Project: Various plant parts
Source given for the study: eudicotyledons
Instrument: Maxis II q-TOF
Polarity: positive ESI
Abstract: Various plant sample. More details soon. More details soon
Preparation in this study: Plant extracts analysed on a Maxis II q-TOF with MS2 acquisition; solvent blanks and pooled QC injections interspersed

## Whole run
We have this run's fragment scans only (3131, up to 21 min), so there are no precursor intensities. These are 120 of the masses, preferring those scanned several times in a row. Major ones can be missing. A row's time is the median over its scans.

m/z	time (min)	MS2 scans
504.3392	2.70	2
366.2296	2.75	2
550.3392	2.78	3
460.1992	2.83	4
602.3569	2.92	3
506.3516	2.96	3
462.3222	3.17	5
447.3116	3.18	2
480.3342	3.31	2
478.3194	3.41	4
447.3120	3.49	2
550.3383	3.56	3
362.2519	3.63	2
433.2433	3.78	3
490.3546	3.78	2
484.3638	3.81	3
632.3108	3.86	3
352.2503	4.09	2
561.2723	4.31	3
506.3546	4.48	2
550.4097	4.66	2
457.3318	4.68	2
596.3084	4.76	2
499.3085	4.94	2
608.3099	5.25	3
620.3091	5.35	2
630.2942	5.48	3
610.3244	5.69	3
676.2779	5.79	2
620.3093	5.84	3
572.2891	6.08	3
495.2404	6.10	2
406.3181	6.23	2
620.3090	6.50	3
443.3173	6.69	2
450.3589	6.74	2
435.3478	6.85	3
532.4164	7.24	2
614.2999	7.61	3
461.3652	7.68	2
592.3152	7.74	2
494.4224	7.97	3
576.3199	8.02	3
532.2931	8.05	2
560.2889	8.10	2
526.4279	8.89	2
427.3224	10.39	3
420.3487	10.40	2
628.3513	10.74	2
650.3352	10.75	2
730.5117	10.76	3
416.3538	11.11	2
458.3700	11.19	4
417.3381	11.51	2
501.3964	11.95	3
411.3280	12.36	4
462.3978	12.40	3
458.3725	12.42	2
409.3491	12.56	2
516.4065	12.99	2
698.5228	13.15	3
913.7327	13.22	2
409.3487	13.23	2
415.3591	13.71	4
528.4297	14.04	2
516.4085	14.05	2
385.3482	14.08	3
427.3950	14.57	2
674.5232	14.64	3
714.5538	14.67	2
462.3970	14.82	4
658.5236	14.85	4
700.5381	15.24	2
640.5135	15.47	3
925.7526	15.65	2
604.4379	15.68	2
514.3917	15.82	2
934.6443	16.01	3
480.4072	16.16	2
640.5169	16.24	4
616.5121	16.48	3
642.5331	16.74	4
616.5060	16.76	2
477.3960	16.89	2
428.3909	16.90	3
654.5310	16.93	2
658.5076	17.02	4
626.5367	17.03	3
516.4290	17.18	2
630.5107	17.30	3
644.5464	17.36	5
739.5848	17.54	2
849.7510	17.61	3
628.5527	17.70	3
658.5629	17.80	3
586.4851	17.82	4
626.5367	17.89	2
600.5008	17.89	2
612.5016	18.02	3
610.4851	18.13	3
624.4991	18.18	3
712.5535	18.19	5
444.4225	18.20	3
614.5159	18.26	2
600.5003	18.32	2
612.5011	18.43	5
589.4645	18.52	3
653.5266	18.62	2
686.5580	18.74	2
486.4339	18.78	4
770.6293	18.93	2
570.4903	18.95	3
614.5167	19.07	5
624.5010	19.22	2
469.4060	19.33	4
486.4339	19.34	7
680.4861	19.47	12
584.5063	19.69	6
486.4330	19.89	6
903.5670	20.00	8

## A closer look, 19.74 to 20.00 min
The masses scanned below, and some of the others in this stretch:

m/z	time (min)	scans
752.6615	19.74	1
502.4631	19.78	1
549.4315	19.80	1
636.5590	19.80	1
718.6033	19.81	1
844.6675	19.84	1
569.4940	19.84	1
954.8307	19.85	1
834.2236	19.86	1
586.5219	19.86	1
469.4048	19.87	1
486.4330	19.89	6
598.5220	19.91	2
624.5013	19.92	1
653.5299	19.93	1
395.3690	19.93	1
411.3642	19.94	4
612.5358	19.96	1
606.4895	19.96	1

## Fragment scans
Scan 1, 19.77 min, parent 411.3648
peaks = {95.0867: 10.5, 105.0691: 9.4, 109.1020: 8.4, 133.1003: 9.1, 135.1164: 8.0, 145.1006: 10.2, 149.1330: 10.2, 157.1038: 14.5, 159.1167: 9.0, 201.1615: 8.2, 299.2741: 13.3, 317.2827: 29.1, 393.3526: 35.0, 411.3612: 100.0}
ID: The ion is C29H47O+. (p = 0.99).
Peaks: 105.0691 C8H9+ | 109.1020 C8H13+ | 145.1006 C11H13+ | 159.1167 C12H15+ | 299.2741 C22H35+ | 317.2827 C22H37O+ loss of C7H10 | 393.3526 C29H45+ loss of H2O | 411.3612 precursor

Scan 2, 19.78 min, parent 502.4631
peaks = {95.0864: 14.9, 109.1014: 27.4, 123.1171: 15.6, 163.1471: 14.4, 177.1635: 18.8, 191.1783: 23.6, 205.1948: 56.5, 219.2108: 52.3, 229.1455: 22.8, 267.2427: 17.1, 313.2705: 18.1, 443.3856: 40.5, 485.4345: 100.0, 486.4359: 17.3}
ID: Ion formula probably C33H60NO2+. (p = 0.78).
Peaks: 95.0864 C7H11+ | 109.1014 C8H13+ | 177.1635 C13H21+ | 205.1948 C15H25+ | 219.2108 C16H27+ | 485.4345 C33H57O2+ loss of NH3

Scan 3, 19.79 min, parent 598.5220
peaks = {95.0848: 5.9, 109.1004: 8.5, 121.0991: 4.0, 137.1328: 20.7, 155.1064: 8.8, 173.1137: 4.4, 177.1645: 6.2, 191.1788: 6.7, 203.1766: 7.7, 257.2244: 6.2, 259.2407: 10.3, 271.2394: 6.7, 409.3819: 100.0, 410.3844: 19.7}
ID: Likely formula C39H64O3 ([M+NH4]+, ion C39H68NO3+). (p = 0.86).
Peaks: 95.0848 C7H11+ | 109.1004 C8H13+ | 137.1328 C10H17+ | 155.1064 C9H15O2+ | 177.1645 C13H21+ | 259.2407 C19H31+ | 409.3819 C30H49+

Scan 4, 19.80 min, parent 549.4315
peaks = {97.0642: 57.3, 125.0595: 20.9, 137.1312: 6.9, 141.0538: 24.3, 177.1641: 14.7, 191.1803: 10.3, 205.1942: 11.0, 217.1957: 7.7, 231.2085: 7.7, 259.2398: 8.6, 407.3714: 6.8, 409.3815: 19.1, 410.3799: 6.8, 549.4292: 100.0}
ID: Unassigned.

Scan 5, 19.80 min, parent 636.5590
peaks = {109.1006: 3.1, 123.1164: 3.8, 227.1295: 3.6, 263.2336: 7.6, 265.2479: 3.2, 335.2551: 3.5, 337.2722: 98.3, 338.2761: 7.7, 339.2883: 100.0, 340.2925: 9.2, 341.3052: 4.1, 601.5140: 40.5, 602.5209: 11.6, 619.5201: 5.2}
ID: Level 3: DG 18:1_18:2 | C39H70O5 | [M+NH4]+.
Peaks: 337.2722 C21H37O3+ | 339.2883 C21H39O3+ | 341.3052 C21H41O3+

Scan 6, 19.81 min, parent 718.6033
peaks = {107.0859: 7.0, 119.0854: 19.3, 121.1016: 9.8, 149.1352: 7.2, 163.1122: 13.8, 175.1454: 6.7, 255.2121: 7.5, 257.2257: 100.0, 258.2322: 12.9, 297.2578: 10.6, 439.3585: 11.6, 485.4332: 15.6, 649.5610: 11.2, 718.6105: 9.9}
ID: Ion formula probably C44H80NO6+. (p = 0.58).
Peaks: 107.0859 C8H11+ | 119.0854 C9H11+ | 163.1122 C11H15O+ | 255.2121 C19H27+ | 257.2257 C19H29+ | 297.2578 C22H33+ | 485.4332 C33H57O2+ | 649.5610 C40H75NO5+•

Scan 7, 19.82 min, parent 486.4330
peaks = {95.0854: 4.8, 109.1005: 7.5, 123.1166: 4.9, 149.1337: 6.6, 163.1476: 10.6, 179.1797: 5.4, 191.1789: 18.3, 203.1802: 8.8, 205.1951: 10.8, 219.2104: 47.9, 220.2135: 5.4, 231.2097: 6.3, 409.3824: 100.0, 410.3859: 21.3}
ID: Likely formula C32H52O2 ([M+NH4]+, ion C32H56NO2+). (p = 0.93). Class: Prenol lipids.
Structure candidates for C32H52O2 [M+NH4]+, most likely first: lupeol acetate, C=C(C)C1CCC2(C)CCC3(C)C(CCC4C5(C)CCC(OC(C)=O)C(C)(C)C5CCC43C)C12, p=0.19 | taraxasterol acetate, C=C1CCC2(C)CCC3(C)C(CCC4C5(C)CCC(OC(C)=O)C(C)(C)C5CCC43C)C2C1C, p=0.12 | Germanicol acetate, CC(=O)OC1CCC2(C)C(CCC3(C)C2CCC2C4=CC(C)(C)CCC4(C)CCC23C)C1(C)C, p=0.09 | none of these, p=0.60
Peaks: 95.0854 C7H11+ | 109.1005 C8H13+ | 179.1797 C13H23+ | 205.1951 C15H25+ | 219.2104 C16H27+ | 231.2097 C17H27+ | 409.3824 C30H49+ loss of C2H7NO2

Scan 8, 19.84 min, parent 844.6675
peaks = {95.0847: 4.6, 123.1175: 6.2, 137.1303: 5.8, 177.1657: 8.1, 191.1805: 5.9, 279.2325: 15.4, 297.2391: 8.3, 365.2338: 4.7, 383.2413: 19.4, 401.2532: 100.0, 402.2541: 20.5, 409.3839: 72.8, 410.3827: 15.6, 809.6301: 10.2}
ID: Neutral losses: H2O + NH3 to 809.6301.

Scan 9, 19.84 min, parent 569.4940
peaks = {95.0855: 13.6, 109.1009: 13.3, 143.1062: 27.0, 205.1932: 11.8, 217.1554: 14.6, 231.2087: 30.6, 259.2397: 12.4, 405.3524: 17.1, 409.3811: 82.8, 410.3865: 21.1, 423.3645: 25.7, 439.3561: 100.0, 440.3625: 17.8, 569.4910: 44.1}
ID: Ion formula probably C38H65O3+. This ion alone may not settle the call. (p = 0.86).
Peaks: 95.0855 C7H11+ | 109.1009 C8H13+ | 143.1062 C8H15O2+ | 409.3811 C30H49+ | 423.3645 C30H47O+ | 439.3561 C30H47O2+ | 440.3625 C30H48O2+• | 569.4910 precursor

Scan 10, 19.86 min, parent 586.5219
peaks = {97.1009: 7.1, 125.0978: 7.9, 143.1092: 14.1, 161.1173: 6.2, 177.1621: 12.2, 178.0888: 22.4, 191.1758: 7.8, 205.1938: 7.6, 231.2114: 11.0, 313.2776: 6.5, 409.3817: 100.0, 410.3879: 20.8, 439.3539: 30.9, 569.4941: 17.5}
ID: Ion formula probably C38H68NO3+. (p = 0.90). Class: Prenol lipids.
Peaks: 97.1009 C7H13+ | 205.1938 C15H25+ | 231.2114 C17H27+ | 409.3817 C30H49+ | 569.4941 C38H65O3+ loss of NH3

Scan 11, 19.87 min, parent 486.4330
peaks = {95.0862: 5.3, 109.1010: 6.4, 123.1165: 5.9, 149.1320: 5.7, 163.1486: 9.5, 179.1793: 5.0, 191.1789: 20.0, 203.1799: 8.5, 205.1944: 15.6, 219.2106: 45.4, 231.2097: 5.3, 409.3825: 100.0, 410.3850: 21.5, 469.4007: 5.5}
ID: Likely formula C32H52O2 ([M+NH4]+, ion C32H56NO2+). (p = 0.93). Class: Prenol lipids.
Structure candidates for C32H52O2 [M+NH4]+, most likely first: lupeol acetate, C=C(C)C1CCC2(C)CCC3(C)C(CCC4C5(C)CCC(OC(C)=O)C(C)(C)C5CCC43C)C12, p=0.19 | taraxasterol acetate, C=C1CCC2(C)CCC3(C)C(CCC4C5(C)CCC(OC(C)=O)C(C)(C)C5CCC43C)C2C1C, p=0.12 | Germanicol acetate, CC(=O)OC1CCC2(C)C(CCC3(C)C2CCC2C4=CC(C)(C)CCC4(C)CCC23C)C1(C)C, p=0.09 | none of these, p=0.60
Peaks: 95.0862 C7H11+ | 109.1010 C8H13+ | 179.1793 C13H23+ | 205.1944 C15H25+ | 219.2106 C16H27+ | 231.2097 C17H27+ | 409.3825 C30H49+ loss of C2H7NO2

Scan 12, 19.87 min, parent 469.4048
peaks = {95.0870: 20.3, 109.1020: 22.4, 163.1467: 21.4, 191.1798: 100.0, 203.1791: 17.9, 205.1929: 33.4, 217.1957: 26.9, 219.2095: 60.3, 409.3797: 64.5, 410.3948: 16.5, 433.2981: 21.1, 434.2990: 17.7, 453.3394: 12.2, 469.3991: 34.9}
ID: Comes out with scan 7, and the two masses fit one molecule, C32H52O2, as [M+NH4]+ there and [M+H]+ here. That would make the ion C32H53O2+.
Peaks: 109.1020 C8H13+ | 217.1957 C16H25+ | 219.2095 C16H27+ | 469.3991 precursor

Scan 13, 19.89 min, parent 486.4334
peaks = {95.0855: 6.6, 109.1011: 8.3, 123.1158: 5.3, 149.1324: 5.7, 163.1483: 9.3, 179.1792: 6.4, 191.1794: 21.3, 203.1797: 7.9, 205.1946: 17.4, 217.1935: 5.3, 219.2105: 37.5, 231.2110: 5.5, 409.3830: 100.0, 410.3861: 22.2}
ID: Likely formula C32H52O2 ([M+NH4]+, ion C32H56NO2+). (p = 0.93). Class: Prenol lipids.
Structure candidates for C32H52O2 [M+NH4]+, most likely first: lupeol acetate, C=C(C)C1CCC2(C)CCC3(C)C(CCC4C5(C)CCC(OC(C)=O)C(C)(C)C5CCC43C)C12, p=0.19 | taraxasterol acetate, C=C1CCC2(C)CCC3(C)C(CCC4C5(C)CCC(OC(C)=O)C(C)(C)C5CCC43C)C2C1C, p=0.12 | Germanicol acetate, CC(=O)OC1CCC2(C)C(CCC3(C)C2CCC2C4=CC(C)(C)CCC4(C)CCC23C)C1(C)C, p=0.09 | none of these, p=0.60
Peaks: 95.0855 C7H11+ | 109.1011 C8H13+ | 179.1792 C13H23+ | 205.1946 C15H25+ | 219.2105 C16H27+ | 231.2110 C17H27+ | 409.3830 C30H49+ loss of C2H7NO2

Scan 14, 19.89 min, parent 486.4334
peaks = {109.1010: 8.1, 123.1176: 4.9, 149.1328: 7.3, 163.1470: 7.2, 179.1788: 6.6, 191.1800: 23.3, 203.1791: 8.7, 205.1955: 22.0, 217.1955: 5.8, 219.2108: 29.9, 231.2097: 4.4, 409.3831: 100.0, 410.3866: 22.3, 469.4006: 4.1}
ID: Likely formula C32H52O2 ([M+NH4]+, ion C32H56NO2+). (p = 0.93). Class: Prenol lipids.
Structure candidates for C32H52O2 [M+NH4]+, most likely first: lupeol acetate, C=C(C)C1CCC2(C)CCC3(C)C(CCC4C5(C)CCC(OC(C)=O)C(C)(C)C5CCC43C)C12, p=0.19 | taraxasterol acetate, C=C1CCC2(C)CCC3(C)C(CCC4C5(C)CCC(OC(C)=O)C(C)(C)C5CCC43C)C2C1C, p=0.12 | Germanicol acetate, CC(=O)OC1CCC2(C)C(CCC3(C)C2CCC2C4=CC(C)(C)CCC4(C)CCC23C)C1(C)C, p=0.09 | none of these, p=0.60
Peaks: 109.1010 C8H13+ | 179.1788 C13H23+ | 205.1955 C15H25+ | 217.1955 C16H25+ | 219.2108 C16H27+ | 231.2097 C17H27+ | 409.3831 C30H49+ loss of C2H7NO2

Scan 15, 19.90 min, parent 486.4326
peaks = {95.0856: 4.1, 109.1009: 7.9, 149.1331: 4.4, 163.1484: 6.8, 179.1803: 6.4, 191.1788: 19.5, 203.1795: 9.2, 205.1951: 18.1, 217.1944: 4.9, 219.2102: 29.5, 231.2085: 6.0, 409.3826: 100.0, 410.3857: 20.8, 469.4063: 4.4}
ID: Likely formula C32H52O2 ([M+NH4]+, ion C32H56NO2+). (p = 0.93).
Structure candidates for C32H52O2 [M+NH4]+, most likely first: lupeol acetate, C=C(C)C1CCC2(C)CCC3(C)C(CCC4C5(C)CCC(OC(C)=O)C(C)(C)C5CCC43C)C12, p=0.19 | taraxasterol acetate, C=C1CCC2(C)CCC3(C)C(CCC4C5(C)CCC(OC(C)=O)C(C)(C)C5CCC43C)C2C1C, p=0.12 | Germanicol acetate, CC(=O)OC1CCC2(C)C(CCC3(C)C2CCC2C4=CC(C)(C)CCC4(C)CCC23C)C1(C)C, p=0.09 | none of these, p=0.60
Peaks: 95.0856 C7H11+ | 109.1009 C8H13+ | 179.1803 C13H23+ | 205.1951 C15H25+ | 217.1944 C16H25+ | 219.2102 C16H27+ | 409.3826 C30H49+ loss of C2H7NO2 | 469.4063 C32H53O2+ loss of NH3

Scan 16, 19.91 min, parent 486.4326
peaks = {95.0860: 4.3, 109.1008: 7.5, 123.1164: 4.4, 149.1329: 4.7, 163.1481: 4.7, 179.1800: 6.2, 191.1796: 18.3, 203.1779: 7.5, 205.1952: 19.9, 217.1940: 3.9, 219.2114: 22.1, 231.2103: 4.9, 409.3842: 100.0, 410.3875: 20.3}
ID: Likely formula C32H52O2 ([M+NH4]+, ion C32H56NO2+). (p = 0.93). Class: Prenol lipids.
Structure candidates for C32H52O2 [M+NH4]+, most likely first: lupeol acetate, C=C(C)C1CCC2(C)CCC3(C)C(CCC4C5(C)CCC(OC(C)=O)C(C)(C)C5CCC43C)C12, p=0.19 | taraxasterol acetate, C=C1CCC2(C)CCC3(C)C(CCC4C5(C)CCC(OC(C)=O)C(C)(C)C5CCC43C)C2C1C, p=0.12 | Germanicol acetate, CC(=O)OC1CCC2(C)C(CCC3(C)C2CCC2C4=CC(C)(C)CCC4(C)CCC23C)C1(C)C, p=0.09 | none of these, p=0.60
Peaks: 95.0860 C7H11+ | 109.1008 C8H13+ | 179.1800 C13H23+ | 205.1952 C15H25+ | 219.2114 C16H27+ | 231.2103 C17H27+ | 409.3842 C30H49+ loss of C2H7NO2

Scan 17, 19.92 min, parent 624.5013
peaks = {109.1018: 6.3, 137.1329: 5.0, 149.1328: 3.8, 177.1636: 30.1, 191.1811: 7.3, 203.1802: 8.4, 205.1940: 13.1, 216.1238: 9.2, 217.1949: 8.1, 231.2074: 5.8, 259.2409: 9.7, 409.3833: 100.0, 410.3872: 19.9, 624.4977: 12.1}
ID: Likely formula C40H62O4 ([M+NH4]+, ion C40H66NO4+). (p = 0.95).
Peaks: 109.1018 C8H13+ | 137.1329 C10H17+ | 177.1636 C13H21+ | 205.1940 C15H25+ | 216.1238 C10H18NO4+ | 217.1949 C16H25+ | 259.2409 C19H31+ | 409.3833 C30H49+ | 624.4977 precursor

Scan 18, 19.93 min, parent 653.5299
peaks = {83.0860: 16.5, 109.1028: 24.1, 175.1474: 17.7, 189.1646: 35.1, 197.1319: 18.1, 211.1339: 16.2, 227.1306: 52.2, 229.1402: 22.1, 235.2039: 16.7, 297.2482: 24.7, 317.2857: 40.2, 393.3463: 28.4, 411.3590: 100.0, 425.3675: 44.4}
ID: Small ions: 83.0860 C6H11+.

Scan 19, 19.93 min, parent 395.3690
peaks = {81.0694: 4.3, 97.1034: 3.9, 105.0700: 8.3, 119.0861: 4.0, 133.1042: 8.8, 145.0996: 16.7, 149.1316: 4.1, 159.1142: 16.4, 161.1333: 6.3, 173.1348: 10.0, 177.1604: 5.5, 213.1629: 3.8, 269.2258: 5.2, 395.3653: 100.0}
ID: Ion formula probably C29H47+.

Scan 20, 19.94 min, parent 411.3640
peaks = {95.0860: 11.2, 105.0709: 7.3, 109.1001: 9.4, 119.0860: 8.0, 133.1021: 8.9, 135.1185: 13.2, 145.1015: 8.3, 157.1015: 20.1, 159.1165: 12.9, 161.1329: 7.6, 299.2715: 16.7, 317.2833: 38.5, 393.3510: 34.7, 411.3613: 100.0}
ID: The ion is C29H47O+. (p = 0.99).
Peaks: 95.0860 C7H11+ | 119.0860 C9H11+ | 145.1015 C11H13+ | 157.1015 C12H13+ | 159.1165 C12H15+ | 299.2715 C22H35+ | 317.2833 C22H37O+ loss of C7H10 | 393.3510 C29H45+ loss of H2O | 411.3613 precursor

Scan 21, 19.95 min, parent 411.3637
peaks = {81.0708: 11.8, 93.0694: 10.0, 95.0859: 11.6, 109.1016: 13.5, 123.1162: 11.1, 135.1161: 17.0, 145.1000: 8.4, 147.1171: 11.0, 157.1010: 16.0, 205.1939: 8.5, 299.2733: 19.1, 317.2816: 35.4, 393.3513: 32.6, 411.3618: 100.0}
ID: The ion is C29H47O+. (p = 0.99).
Peaks: 81.0708 C6H9+ | 93.0694 C7H9+ | 95.0859 C7H11+ | 109.1016 C8H13+ | 147.1171 C11H15+ | 157.1010 C12H13+ | 205.1939 C15H25+ | 299.2733 C22H35+ | 393.3513 C29H45+ loss of H2O | 411.3618 precursor

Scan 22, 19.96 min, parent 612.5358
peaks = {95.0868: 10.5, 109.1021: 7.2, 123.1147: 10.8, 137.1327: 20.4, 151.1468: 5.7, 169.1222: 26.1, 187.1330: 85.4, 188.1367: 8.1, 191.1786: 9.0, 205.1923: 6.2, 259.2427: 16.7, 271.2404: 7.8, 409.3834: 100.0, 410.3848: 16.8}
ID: Formula candidates: C40H70NO3+, score 0.57. Assuming C40H70NO3+: fragments: 409.3834 C30H49+, 271.2404 C20H31+, 259.2427 C19H31+, 187.1330 C10H19O3+, 169.1222 C10H17O2+, 137.1327 C10H17+, 109.1021 C8H13+.

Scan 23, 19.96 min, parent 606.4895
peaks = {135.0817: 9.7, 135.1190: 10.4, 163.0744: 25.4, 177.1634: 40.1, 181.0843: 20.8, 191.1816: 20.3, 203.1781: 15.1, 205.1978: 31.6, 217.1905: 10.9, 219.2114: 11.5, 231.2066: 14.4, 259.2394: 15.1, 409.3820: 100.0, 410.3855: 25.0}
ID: No annotation.

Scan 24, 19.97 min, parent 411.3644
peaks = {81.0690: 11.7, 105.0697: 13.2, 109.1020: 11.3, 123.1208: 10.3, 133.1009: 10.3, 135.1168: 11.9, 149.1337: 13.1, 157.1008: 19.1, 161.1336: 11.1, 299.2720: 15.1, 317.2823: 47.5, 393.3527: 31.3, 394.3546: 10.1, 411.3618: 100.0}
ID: The ion is C29H47O+. (p = 0.99).
Peaks: 81.0690 C6H9+ | 105.0697 C8H9+ | 109.1020 C8H13+ | 157.1008 C12H13+ | 299.2720 C22H35+ | 317.2823 C22H37O+ loss of C7H10 | 393.3527 C29H45+ loss of H2O | 411.3618 precursor

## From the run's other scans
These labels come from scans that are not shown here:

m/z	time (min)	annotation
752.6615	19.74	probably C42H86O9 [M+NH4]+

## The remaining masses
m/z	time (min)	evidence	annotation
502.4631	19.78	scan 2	tentatively C33H60NO2+
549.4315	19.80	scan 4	no label
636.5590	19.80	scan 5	DG 18:1_18:2, C39H70O5 [M+NH4]+
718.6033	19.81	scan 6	tentatively C44H80NO6+
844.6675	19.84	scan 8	no label
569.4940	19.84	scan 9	tentatively C38H65O3+
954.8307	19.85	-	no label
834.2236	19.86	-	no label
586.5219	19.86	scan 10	tentatively C38H68NO3+
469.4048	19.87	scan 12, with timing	probably [M+H]+ of the molecule that gives 486.4330 (C32H52O2)
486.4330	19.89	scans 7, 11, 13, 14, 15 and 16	probably C32H52O2 [M+NH4]+
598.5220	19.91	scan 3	probably C39H64O3 [M+NH4]+
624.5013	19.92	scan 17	probably C40H62O4 [M+NH4]+
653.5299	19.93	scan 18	no label
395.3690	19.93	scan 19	tentatively C29H47+
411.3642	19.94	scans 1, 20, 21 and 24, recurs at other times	C29H47O+ (perhaps background, or a peak's tail)
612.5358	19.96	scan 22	no label
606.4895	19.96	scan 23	no label

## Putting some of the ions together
- At 19.89 min, 2 masses probably come from one molecule, C32H52O2: 486.4330 [M+NH4]+ and 469.4048 [M+H]+.